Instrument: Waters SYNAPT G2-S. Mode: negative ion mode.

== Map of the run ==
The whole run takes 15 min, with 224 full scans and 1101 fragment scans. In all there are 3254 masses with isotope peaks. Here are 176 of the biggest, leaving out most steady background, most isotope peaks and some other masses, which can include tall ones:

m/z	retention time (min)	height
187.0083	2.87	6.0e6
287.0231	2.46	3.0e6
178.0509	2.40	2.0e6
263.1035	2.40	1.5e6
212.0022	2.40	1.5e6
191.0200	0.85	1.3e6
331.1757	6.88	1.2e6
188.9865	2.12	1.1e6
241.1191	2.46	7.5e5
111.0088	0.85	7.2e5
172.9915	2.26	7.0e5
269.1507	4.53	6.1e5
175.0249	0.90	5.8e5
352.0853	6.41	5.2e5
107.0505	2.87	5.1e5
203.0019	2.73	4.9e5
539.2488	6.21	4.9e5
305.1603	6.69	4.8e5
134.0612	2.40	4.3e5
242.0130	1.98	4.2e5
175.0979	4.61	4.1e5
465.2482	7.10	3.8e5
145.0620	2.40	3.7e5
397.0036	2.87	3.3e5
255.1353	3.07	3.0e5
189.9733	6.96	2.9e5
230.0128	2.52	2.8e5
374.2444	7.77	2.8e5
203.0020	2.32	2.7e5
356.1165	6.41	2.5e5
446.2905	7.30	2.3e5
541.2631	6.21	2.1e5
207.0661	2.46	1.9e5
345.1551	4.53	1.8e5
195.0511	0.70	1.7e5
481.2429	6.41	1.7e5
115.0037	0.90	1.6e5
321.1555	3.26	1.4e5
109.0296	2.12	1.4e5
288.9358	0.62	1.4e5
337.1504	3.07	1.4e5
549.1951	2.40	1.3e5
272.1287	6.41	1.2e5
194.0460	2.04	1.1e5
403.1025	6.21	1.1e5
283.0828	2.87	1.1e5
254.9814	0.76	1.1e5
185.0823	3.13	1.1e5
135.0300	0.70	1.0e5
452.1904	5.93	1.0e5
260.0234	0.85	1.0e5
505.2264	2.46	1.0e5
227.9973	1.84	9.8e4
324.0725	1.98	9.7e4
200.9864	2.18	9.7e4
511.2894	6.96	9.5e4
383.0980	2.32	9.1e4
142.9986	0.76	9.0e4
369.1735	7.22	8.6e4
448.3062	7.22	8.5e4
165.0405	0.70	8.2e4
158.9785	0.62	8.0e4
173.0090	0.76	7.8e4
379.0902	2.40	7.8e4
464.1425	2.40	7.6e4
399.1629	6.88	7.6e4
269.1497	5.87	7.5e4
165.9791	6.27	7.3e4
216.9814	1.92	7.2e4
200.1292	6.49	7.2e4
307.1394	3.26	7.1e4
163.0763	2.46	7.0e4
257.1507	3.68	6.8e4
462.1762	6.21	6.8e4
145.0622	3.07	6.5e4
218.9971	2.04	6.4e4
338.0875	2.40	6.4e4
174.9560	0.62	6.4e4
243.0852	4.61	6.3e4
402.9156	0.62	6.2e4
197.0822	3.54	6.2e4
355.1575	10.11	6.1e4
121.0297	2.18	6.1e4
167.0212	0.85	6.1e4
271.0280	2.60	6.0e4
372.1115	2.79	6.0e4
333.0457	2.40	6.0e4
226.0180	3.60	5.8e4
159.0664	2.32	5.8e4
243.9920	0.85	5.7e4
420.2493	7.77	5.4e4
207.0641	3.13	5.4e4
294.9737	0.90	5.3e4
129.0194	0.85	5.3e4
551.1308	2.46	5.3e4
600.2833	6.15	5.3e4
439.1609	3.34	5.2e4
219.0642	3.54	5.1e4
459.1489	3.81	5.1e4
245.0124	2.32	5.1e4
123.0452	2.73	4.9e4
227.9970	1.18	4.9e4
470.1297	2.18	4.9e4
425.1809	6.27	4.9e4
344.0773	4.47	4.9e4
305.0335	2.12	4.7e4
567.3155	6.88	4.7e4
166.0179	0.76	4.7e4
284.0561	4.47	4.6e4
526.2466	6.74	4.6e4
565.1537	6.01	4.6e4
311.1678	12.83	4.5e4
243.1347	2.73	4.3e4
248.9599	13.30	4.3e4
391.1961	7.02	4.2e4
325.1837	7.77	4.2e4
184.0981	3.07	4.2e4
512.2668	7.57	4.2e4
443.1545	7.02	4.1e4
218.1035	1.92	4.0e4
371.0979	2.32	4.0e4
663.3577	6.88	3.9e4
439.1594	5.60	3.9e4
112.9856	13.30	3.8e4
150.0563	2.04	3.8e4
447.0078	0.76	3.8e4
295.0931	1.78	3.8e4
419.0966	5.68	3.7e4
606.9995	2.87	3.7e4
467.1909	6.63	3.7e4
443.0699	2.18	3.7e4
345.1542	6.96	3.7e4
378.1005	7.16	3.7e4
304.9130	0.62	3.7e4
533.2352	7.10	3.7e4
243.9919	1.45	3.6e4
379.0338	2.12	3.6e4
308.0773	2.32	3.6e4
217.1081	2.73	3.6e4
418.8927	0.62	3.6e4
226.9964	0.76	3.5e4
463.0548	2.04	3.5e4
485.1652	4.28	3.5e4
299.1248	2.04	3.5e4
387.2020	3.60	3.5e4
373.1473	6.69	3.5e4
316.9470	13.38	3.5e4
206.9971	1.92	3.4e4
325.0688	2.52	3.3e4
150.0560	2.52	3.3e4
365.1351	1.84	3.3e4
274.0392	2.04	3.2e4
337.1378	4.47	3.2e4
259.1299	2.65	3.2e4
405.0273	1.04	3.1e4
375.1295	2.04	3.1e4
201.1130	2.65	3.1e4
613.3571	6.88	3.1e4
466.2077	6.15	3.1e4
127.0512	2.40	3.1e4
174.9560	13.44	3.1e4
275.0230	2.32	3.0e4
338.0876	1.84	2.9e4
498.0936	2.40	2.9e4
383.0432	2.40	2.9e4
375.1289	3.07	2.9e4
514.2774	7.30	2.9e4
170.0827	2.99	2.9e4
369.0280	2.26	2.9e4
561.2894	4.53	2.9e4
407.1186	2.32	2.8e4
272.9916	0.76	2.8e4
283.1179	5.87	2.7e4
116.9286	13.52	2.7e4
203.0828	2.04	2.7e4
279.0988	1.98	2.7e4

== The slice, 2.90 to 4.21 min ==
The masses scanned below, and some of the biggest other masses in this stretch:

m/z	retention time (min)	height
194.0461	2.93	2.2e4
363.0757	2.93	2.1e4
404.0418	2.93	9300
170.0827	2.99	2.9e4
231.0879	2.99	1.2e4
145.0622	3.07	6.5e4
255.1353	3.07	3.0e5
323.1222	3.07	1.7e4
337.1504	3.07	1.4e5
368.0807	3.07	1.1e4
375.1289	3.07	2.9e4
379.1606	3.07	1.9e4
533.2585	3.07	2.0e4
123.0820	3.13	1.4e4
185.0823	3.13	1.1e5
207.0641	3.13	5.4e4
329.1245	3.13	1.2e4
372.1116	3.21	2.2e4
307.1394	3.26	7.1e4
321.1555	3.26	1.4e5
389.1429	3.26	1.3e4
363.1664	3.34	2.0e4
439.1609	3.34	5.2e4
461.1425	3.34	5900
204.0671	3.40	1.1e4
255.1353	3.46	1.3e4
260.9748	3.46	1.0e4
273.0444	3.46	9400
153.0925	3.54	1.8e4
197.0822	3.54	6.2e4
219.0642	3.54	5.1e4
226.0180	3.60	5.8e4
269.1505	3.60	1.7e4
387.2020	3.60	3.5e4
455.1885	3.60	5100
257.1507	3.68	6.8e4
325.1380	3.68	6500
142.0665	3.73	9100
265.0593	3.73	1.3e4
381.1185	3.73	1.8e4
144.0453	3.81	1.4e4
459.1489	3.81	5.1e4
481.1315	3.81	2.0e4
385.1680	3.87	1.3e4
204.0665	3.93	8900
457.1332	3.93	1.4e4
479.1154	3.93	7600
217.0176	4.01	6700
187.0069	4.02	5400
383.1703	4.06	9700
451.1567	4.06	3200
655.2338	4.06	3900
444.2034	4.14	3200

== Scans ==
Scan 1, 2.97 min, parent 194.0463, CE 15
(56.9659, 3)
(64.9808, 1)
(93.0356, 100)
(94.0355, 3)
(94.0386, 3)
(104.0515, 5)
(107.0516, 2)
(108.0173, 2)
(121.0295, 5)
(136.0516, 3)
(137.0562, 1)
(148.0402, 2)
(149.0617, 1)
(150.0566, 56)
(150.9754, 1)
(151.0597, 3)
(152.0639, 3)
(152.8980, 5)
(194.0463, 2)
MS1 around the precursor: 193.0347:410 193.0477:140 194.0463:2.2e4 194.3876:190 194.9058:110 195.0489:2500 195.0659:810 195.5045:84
Ion formula C9H8NO4-; adduct and structure open. (p = 1.00).
Annotated peaks:
- 93.0356 C6H5O-
- 104.0515 C7H6N- (loss of C2H2O4)
- 121.0295 C7H5O2- (loss of C2H3NO2)
- 150.0566 C8H8NO2- (loss of CO2)
- 194.0463 precursor

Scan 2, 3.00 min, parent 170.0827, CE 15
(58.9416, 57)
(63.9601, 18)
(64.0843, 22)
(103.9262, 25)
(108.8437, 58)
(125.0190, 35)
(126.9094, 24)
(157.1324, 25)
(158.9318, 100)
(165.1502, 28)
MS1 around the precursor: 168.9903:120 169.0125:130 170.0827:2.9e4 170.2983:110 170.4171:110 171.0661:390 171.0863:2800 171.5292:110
Ion formula probably C8H12NO3-. This scan alone may not settle the call. Some main peaks are unassigned, so the spectrum may be mixed.

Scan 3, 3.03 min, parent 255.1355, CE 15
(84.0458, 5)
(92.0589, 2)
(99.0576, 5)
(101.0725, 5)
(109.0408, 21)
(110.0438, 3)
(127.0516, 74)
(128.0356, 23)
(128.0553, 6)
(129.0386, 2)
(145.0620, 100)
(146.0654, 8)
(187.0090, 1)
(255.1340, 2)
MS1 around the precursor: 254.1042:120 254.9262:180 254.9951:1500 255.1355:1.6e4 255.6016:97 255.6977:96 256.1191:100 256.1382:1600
Ion C12H19N2O4-, likely [M-H]- of C12H20N2O4; structure open. (p = 0.98).
Annotated peaks:
- 84.0458 C4H6NO-
- 99.0576 C4H7N2O-
- 101.0725 C4H9N2O-
- 109.0408 C5H5N2O-
- 127.0516 C5H7N2O2-
- 128.0356 C5H6NO3-
- 145.0620 C5H9N2O3-
- 255.1340 precursor
Chance of each structure for C12H20N2O4 [M-H]-:
- 0.14 5-amino-2-(hept-3-enoylamino)-5-oxopentanoic acid, CCCC=CCC(=O)NC(CCC(N)=O)C(=O)O (in silico)
- 0.11 N(2)-[(2E)-3-methylhex-2-enoyl]-glutamine, CCCC(C)=CC(=O)NC(CCC(N)=O)C(=O)O
- 0.75 other

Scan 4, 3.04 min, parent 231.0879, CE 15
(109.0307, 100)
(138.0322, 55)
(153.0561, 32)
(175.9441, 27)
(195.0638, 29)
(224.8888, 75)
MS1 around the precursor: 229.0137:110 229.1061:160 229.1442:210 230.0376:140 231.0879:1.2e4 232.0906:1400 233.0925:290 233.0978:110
Ion C10H15O6-, likely [M+HCOO]- of C9H14O4; structure open. This ion alone may not settle the call. (p = 0.82).
Annotated peaks:
- 109.0307 C6H5O2-
- 153.0561 C8H9O3- (loss of C2H6O3)

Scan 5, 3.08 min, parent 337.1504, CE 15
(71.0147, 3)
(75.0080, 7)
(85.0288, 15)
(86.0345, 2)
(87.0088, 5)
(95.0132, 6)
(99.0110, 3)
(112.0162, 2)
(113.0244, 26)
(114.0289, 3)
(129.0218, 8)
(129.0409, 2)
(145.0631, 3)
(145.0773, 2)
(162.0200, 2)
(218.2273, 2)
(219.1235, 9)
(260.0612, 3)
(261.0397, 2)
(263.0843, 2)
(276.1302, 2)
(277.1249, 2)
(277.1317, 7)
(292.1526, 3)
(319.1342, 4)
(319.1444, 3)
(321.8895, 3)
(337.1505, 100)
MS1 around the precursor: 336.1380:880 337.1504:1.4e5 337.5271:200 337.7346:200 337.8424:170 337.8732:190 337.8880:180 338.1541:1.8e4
Ion formula probably C14H25O9-. (p = 0.61).
Annotated peaks:
- 71.0147 C3H3O2-
- 75.0080 C2H3O3-
- 85.0288 C4H5O2-
- 87.0088 C3H3O3-
- 95.0132 C5H3O2-
- 113.0244 C5H5O3-
- 219.1235 C10H19O5-
- 277.1317 C12H21O7- (loss of C2H4O2)
- 337.1505 precursor

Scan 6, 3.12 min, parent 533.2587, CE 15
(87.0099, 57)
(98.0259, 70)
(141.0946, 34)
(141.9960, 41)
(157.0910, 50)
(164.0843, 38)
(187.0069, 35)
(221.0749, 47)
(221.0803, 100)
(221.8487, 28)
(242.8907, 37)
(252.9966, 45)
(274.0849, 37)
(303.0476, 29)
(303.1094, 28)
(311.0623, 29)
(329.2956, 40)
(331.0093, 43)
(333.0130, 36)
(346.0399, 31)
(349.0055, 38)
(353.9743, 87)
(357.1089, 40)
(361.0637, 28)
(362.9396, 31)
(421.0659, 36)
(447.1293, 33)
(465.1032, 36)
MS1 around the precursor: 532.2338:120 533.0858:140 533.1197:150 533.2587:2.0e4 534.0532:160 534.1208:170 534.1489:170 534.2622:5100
Not annotated.

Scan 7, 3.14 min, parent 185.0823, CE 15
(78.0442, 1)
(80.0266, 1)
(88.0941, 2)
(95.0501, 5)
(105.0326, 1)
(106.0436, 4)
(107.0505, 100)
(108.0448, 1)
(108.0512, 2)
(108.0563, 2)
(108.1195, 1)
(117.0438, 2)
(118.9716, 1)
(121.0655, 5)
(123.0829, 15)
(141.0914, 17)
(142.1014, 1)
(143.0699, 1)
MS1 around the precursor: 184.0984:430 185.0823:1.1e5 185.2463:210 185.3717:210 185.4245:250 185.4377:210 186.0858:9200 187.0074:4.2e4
Ion C9H13O4-, likely [M-H]- of C9H14O4; structure open. (p = 0.93).
Annotated peaks:
- 95.0501 C6H7O- (loss of C3H6O3)
- 107.0505 C7H7O- (loss of C2H6O3)
- 121.0655 C8H9O- (loss of CH2O2 + H2O)
- 123.0829 C8H11O- (loss of CH2O3)
- 141.0914 C8H13O2- (loss of CO2)
Chance of each structure for C9H14O4 [M-H]-:
- 0.06 1,1-Cyclopentanediacetic acid, O=C(O)CC1(CC(=O)O)CCCC1
- 0.04 2-[3-(carboxymethyl)cyclopentyl]acetic acid, O=C(O)CC1CCC(CC(=O)O)C1
- 0.90 other

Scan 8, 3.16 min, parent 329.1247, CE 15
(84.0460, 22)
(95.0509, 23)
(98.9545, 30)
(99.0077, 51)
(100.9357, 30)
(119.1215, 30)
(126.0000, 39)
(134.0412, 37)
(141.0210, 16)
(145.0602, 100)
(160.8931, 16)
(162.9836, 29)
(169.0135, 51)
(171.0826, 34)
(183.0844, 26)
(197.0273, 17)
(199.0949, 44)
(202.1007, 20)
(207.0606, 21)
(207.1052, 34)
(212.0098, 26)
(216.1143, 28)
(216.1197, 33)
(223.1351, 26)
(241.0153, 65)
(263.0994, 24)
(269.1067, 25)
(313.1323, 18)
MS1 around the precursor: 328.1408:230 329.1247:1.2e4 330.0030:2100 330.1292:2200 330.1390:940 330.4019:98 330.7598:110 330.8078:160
Ion formula probably C15H21O8-. This ion alone may not settle the call. Some main peaks are unassigned, so the spectrum may be mixed.

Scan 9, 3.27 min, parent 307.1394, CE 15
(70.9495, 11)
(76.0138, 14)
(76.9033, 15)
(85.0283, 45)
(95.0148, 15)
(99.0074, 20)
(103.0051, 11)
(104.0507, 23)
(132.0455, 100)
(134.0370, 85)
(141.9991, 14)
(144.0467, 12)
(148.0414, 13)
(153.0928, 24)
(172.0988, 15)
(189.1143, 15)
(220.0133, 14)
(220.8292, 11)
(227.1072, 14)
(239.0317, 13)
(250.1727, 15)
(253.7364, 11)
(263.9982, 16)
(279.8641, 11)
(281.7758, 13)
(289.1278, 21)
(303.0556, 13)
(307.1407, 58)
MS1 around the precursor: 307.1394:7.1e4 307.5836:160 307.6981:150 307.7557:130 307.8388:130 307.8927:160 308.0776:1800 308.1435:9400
Ranked ion formulas (unconfirmed): C14H19N4O4- 0.11. Precursor loses H2O to 289.1278.

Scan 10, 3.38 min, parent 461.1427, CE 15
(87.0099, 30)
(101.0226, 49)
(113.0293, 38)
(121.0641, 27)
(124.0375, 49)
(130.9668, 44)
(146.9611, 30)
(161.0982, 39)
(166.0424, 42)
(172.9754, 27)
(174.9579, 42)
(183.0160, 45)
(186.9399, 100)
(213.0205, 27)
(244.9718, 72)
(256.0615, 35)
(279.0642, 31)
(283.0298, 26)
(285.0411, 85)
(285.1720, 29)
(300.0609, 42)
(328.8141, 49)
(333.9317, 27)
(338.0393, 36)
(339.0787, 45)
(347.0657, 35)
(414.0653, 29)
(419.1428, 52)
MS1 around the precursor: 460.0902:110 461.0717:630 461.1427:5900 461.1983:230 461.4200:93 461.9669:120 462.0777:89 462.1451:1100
Ion formula probably C21H26NaO10-. This ion alone may not settle the call. Some main peaks are unassigned, so the spectrum may be mixed.

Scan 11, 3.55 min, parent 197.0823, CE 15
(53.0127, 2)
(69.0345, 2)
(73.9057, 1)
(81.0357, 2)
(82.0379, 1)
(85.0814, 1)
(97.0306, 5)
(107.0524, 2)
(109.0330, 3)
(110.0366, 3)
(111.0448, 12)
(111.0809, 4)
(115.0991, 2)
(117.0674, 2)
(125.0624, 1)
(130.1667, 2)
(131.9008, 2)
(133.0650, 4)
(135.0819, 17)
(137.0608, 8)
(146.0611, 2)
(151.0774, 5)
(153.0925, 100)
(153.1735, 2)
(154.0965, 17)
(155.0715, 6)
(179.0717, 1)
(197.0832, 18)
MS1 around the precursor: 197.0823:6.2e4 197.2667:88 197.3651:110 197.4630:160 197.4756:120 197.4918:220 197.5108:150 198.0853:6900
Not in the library, but it fragments like 5,9-dihydroxy-5,7,7-trimethyl-4,5a,6,8,8a,9-hexahydro-1H-azuleno[5,6-c]furan-3-one (CC1(C)CC2C(O)C3=C(CC(C)(O)C2C1)C(=O)OC3) offset by -68.0626 = -C5H8. So [M-H]- of C10H14O4. The formula is firmer than the structure.
Annotated peaks:
- 69.0345 C4H5O-
- 81.0357 C5H5O-
- 97.0306 C5H5O2-
- 111.0448 C6H7O2- (loss of C4H6O2)
- 111.0809 C7H11O- (loss of C3H2O3)
- 133.0650 C9H9O- (loss of CH2O2 + H2O)
- 135.0819 C9H11O- (loss of CH2O3)
- 137.0608 C8H9O2- (loss of C2H4O2)
- 151.0774 C9H11O2- (loss of CH2O2)
- 153.0925 C9H13O2- (loss of CO2)
- 155.0715 C8H11O3- (loss of C2H2O)
- 179.0717 C10H11O3- (loss of H2O)
- 197.0832 precursor

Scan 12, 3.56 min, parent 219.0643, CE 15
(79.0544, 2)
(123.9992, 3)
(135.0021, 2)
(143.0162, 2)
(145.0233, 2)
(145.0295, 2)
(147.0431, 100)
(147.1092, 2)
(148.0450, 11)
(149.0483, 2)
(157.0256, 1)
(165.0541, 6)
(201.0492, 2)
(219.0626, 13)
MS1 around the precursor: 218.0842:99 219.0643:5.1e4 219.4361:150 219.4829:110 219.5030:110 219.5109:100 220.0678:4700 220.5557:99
Elutes with scan 11, and the two masses fit one molecule, C10H14O4, as [M-H]- there and [M+Na-2H]- here. That would make the ion C10H12NaO4-.
Annotated peaks:
- 147.0431 C7H8NaO2- (loss of C3H4O2)
- 165.0541 C7H10NaO3- (loss of C3H2O)
- 219.0626 precursor

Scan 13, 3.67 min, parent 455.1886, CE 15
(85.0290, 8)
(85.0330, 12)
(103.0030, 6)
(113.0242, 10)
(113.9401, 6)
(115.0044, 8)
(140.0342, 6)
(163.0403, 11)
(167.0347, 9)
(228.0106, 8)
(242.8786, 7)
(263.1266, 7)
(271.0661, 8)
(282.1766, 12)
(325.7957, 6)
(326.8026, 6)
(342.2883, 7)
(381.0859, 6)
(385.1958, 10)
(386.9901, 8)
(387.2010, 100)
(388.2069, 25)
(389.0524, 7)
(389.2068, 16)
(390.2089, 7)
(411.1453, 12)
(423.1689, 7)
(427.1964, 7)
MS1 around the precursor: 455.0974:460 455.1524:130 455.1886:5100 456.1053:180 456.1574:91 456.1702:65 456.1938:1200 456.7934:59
Ion formula probably C20H32NaO10-. This ion alone may not settle the call. (p = 0.75).
Annotated peaks:
- 85.0290 C4H5O2-
- 103.0030 C3H3O4-
- 113.0242 C5H5O3-
- 115.0044 C4H3O4-
- 163.0403 C9H7O3-
- 167.0347 C8H7O4-
- 263.1266 C13H20NaO4-
- 271.0661 C8H15O10-
- 427.1964 C19H32NaO9- (loss of CO)

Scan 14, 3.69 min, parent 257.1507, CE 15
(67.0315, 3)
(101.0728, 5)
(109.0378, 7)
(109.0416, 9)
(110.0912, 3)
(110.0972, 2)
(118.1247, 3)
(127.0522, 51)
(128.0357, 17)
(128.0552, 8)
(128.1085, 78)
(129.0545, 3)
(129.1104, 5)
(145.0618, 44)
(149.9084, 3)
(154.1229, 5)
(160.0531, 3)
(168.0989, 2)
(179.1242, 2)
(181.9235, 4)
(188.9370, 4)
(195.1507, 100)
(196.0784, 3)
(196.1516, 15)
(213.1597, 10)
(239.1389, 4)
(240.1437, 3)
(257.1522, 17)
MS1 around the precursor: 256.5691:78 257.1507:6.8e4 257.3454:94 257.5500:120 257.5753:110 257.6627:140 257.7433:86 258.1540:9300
Ion formula C12H21N2O4-; adduct and structure open. (p = 1.00). Likely class: Carboxylic acids and derivatives.
Annotated peaks:
- 101.0728 C4H9N2O-
- 109.0416 C5H5N2O-
- 127.0522 C5H7N2O2-
- 128.0357 C5H6NO3-
- 128.1085 C7H14NO-
- 145.0618 C5H9N2O3-
- 154.1229 C9H16NO-
- 195.1507 C11H19N2O- (loss of CH2O3)
- 213.1597 C11H21N2O2- (loss of CO2)
- 257.1522 precursor

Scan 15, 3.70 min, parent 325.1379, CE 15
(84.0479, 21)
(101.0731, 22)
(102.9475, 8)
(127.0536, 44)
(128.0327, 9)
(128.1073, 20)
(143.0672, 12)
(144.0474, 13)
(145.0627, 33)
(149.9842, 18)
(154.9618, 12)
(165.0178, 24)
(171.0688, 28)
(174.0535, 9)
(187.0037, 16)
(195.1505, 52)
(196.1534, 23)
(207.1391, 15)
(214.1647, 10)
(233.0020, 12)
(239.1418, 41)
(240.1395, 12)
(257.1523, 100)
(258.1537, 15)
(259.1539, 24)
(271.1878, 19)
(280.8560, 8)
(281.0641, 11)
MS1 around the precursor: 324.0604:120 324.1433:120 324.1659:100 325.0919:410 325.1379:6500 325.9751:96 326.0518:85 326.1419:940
[M-H+HCOONa]- of C12H22N2O4; best candidate, uncertain: Gln-C7:0, CCCCCCC(=O)NC(CCC(N)=O)C(=O)O. This ion alone may not settle the call. (p = 0.57).
Annotated peaks:
- 101.0731 C4H9N2O-
- 128.0327 C3H7NNaO3-
- 128.1073 C7H14NO-
- 165.0178 C6H6NaO4-
- 174.0535 C8H9NNaO2-
- 195.1505 C11H19N2O-
- 239.1418 C12H19N2O3- (loss of CH3NaO3)
- 257.1523 C12H21N2O4- (loss of CHNaO2)

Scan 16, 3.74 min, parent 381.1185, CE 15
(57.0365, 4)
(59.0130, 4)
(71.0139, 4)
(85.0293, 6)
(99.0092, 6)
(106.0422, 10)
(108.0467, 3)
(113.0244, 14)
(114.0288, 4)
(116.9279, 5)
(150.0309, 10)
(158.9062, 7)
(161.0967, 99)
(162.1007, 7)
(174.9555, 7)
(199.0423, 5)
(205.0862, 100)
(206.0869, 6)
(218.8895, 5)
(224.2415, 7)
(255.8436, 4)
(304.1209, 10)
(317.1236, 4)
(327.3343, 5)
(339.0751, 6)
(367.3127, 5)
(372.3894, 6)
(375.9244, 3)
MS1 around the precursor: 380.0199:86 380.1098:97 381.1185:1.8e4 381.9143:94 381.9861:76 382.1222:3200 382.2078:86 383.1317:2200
Ion C18H21O9-, likely [M-H]- of C18H22O9; structure open. (p = 0.78).
Annotated peaks:
- 85.0293 C4H5O2-
- 99.0092 C4H3O3-
- 113.0244 C5H5O3-
- 161.0967 C11H13O-
- 205.0862 C12H13O3-
- 339.0751 C15H15O9- (loss of C3H6)

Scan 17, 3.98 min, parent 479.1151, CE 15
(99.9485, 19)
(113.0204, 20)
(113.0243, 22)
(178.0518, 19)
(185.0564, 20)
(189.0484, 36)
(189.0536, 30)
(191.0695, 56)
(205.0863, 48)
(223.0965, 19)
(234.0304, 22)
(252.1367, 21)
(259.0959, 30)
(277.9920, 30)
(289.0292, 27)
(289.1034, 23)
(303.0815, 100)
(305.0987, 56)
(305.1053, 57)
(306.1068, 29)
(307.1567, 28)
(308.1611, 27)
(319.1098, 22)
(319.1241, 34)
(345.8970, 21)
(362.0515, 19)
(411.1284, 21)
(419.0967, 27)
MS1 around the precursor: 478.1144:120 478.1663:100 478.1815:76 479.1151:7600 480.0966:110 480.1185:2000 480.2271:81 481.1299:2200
Precursor loses C2H4O2 to 419.0967, C6H8O6 to 303.0815.

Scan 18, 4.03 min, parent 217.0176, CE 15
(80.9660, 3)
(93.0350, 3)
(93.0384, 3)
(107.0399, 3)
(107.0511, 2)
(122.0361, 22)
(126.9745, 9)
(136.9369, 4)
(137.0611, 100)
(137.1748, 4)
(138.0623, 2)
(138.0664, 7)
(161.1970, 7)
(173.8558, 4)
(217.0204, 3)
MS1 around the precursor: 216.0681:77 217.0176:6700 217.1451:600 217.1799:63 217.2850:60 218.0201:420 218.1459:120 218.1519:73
Ion C8H9O5S-, likely [M-H]- of C8H10O5S; structure open. (p = 0.95).
Annotated peaks:
- 137.0611 C8H9O2- (loss of SO3)
Chance of each structure for C8H10O5S [M-H]-:
- 0.15 (5-ethyl-2-hydroxyphenyl)oxidanesulfonic acid, CCc1ccc(O)c(OS(=O)(=O)O)c1
- 0.08 2-methoxy-4-methylphenol sulfate, COc1cc(C)ccc1OS(=O)(=O)O
- 0.77 other

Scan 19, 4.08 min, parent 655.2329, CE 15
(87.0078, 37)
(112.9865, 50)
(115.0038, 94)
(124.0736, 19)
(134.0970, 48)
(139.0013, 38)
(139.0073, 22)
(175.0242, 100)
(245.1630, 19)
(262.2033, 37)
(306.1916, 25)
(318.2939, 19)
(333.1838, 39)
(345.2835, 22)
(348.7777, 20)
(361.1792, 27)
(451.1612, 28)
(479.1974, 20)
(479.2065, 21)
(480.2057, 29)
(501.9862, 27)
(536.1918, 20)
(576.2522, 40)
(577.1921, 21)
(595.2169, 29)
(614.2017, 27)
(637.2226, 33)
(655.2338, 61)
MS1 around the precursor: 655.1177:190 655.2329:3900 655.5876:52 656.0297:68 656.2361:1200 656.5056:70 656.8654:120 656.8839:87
Precursor loses H2O to 637.2226.

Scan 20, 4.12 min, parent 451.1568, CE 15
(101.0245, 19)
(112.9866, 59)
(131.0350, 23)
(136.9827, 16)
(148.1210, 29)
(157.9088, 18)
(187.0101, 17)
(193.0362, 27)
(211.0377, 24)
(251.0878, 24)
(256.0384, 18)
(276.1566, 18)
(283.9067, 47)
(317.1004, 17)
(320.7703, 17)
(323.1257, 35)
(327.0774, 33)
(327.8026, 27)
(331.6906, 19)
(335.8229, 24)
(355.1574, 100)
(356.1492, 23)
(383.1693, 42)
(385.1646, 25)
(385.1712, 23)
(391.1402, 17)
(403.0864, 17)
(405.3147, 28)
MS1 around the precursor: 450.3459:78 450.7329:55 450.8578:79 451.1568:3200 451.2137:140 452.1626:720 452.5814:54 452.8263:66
Ion formula probably C20H28NaO10-. This ion alone may not settle the call.

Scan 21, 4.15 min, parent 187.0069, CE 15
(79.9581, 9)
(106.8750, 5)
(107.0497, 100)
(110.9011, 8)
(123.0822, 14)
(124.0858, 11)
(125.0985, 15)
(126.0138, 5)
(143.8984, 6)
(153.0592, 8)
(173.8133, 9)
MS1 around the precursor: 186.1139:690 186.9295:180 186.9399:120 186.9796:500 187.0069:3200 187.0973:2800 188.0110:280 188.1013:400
Ion C7H7O4S-, likely [M-H]- of C7H8O4S; structure open. (p = 0.91).
Annotated peaks:
- 107.0497 C7H7O- (loss of SO3)
Chance of each structure for C7H8O4S [M-H]-:
- 0.07 p-Cresol sulfate, Cc1ccc(OS(=O)(=O)O)cc1
- 0.07 o-cresol sulfate, Cc1ccccc1OS(=O)(=O)O
- 0.04 (2,5-dihydroxyphenyl)methanesulfinic acid, O=S(O)Cc1cc(O)ccc1O
- 0.82 other

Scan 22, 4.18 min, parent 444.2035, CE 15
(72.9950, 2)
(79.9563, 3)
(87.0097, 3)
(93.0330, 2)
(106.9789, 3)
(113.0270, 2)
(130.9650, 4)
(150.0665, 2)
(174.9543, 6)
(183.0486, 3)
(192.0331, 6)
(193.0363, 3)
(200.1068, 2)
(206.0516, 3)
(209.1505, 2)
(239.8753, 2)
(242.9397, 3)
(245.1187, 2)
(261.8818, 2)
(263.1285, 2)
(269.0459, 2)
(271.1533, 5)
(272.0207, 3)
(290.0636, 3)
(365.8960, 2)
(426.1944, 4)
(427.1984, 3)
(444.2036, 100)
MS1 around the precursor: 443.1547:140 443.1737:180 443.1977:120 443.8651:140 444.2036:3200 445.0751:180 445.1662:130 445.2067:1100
Precursor loses H2O to 426.1944.

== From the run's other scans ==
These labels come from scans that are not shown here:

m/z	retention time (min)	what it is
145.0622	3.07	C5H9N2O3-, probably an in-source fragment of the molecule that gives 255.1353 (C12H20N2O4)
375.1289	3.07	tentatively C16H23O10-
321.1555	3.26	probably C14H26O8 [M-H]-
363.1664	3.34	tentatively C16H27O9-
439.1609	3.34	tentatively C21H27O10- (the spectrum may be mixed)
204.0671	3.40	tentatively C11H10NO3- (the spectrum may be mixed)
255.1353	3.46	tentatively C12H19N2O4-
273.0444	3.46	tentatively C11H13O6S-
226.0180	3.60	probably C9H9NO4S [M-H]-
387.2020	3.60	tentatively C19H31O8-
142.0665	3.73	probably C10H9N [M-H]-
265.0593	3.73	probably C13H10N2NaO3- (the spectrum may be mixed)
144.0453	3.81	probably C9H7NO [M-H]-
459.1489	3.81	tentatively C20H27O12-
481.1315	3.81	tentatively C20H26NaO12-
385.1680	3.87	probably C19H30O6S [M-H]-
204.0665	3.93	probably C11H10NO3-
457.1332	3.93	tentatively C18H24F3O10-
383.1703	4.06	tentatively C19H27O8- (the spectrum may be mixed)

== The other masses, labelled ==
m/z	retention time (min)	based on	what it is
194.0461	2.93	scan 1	C9H8NO4-
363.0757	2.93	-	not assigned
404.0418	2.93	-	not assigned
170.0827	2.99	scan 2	tentatively C8H12NO3- (the spectrum may be mixed)
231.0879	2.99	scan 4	probably C9H14O4 [M+HCOO]-
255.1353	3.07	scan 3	probably C12H20N2O4 [M-H]-
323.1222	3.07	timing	probably [M-H+HCOONa]- of the molecule that gives 255.1353 (C12H20N2O4)
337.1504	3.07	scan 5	tentatively C14H25O9-
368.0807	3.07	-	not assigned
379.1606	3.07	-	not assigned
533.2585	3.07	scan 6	not assigned
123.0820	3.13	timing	probably an in-source fragment of the molecule that gives 185.0823 (C9H14O4)
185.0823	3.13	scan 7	probably C9H14O4 [M-H]-
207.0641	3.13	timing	probably [M+Na-2H]- of the molecule that gives 185.0823 (C9H14O4)
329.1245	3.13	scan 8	tentatively C15H21O8- (the spectrum may be mixed)
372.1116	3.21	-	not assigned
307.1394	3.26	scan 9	not assigned
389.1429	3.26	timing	probably [M-H+HCOONa]- of the molecule that gives 321.1555 (C14H26O8)
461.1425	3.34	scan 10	tentatively C21H26NaO10- (the spectrum may be mixed)
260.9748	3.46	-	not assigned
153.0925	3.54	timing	probably an in-source fragment of the molecule that gives 197.0822 (C10H14O4)
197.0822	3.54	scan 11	probably C10H14O4 [M-H]-
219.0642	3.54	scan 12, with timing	probably [M+Na-2H]- of the molecule that gives 197.0822 (C10H14O4)
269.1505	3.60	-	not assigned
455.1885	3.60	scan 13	tentatively C20H32NaO10-
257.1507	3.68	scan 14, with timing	probably [M-H]- of the molecule that gives 325.1380 (tentatively Gln-C7:0)
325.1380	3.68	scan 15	tentatively Gln-C7:0, C12H22N2O4 [M-H+HCOONa]-
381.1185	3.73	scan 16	probably C18H22O9 [M-H]-
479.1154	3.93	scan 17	not assigned
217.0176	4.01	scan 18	probably C8H10O5S [M-H]-
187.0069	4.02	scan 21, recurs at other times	probably C7H8O4S [M-H]- (perhaps background, or a peak's tail)
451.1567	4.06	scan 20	tentatively C20H28NaO10-
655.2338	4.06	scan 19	not assigned
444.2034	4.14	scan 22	not assigned

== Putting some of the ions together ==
- At 3.07 min, 3 masses probably come from one molecule, C12H20N2O4: 255.1353 [M-H]-, 323.1222 [M-H+HCOONa]- and 145.0622 fragment.
- At 3.13 min, 3 masses probably come from one molecule, C9H14O4: 185.0823 [M-H]-, 207.0641 [M+Na-2H]- and 123.0820 fragment.
- At 3.26 min, 2 masses probably come from one molecule, C14H26O8: 321.1555 [M-H]- and 389.1429 [M-H+HCOONa]-.
- At 3.54 min, 3 masses probably come from one molecule, C10H14O4: 197.0822 [M-H]-, 219.0642 [M+Na-2H]- and 153.0925 fragment.
- At 3.68 min, 2 masses probably come from one molecule, tentatively Gln-C7:0 (C12H22N2O4): 325.1380 [M-H+HCOONa]- and 257.1507 [M-H]-.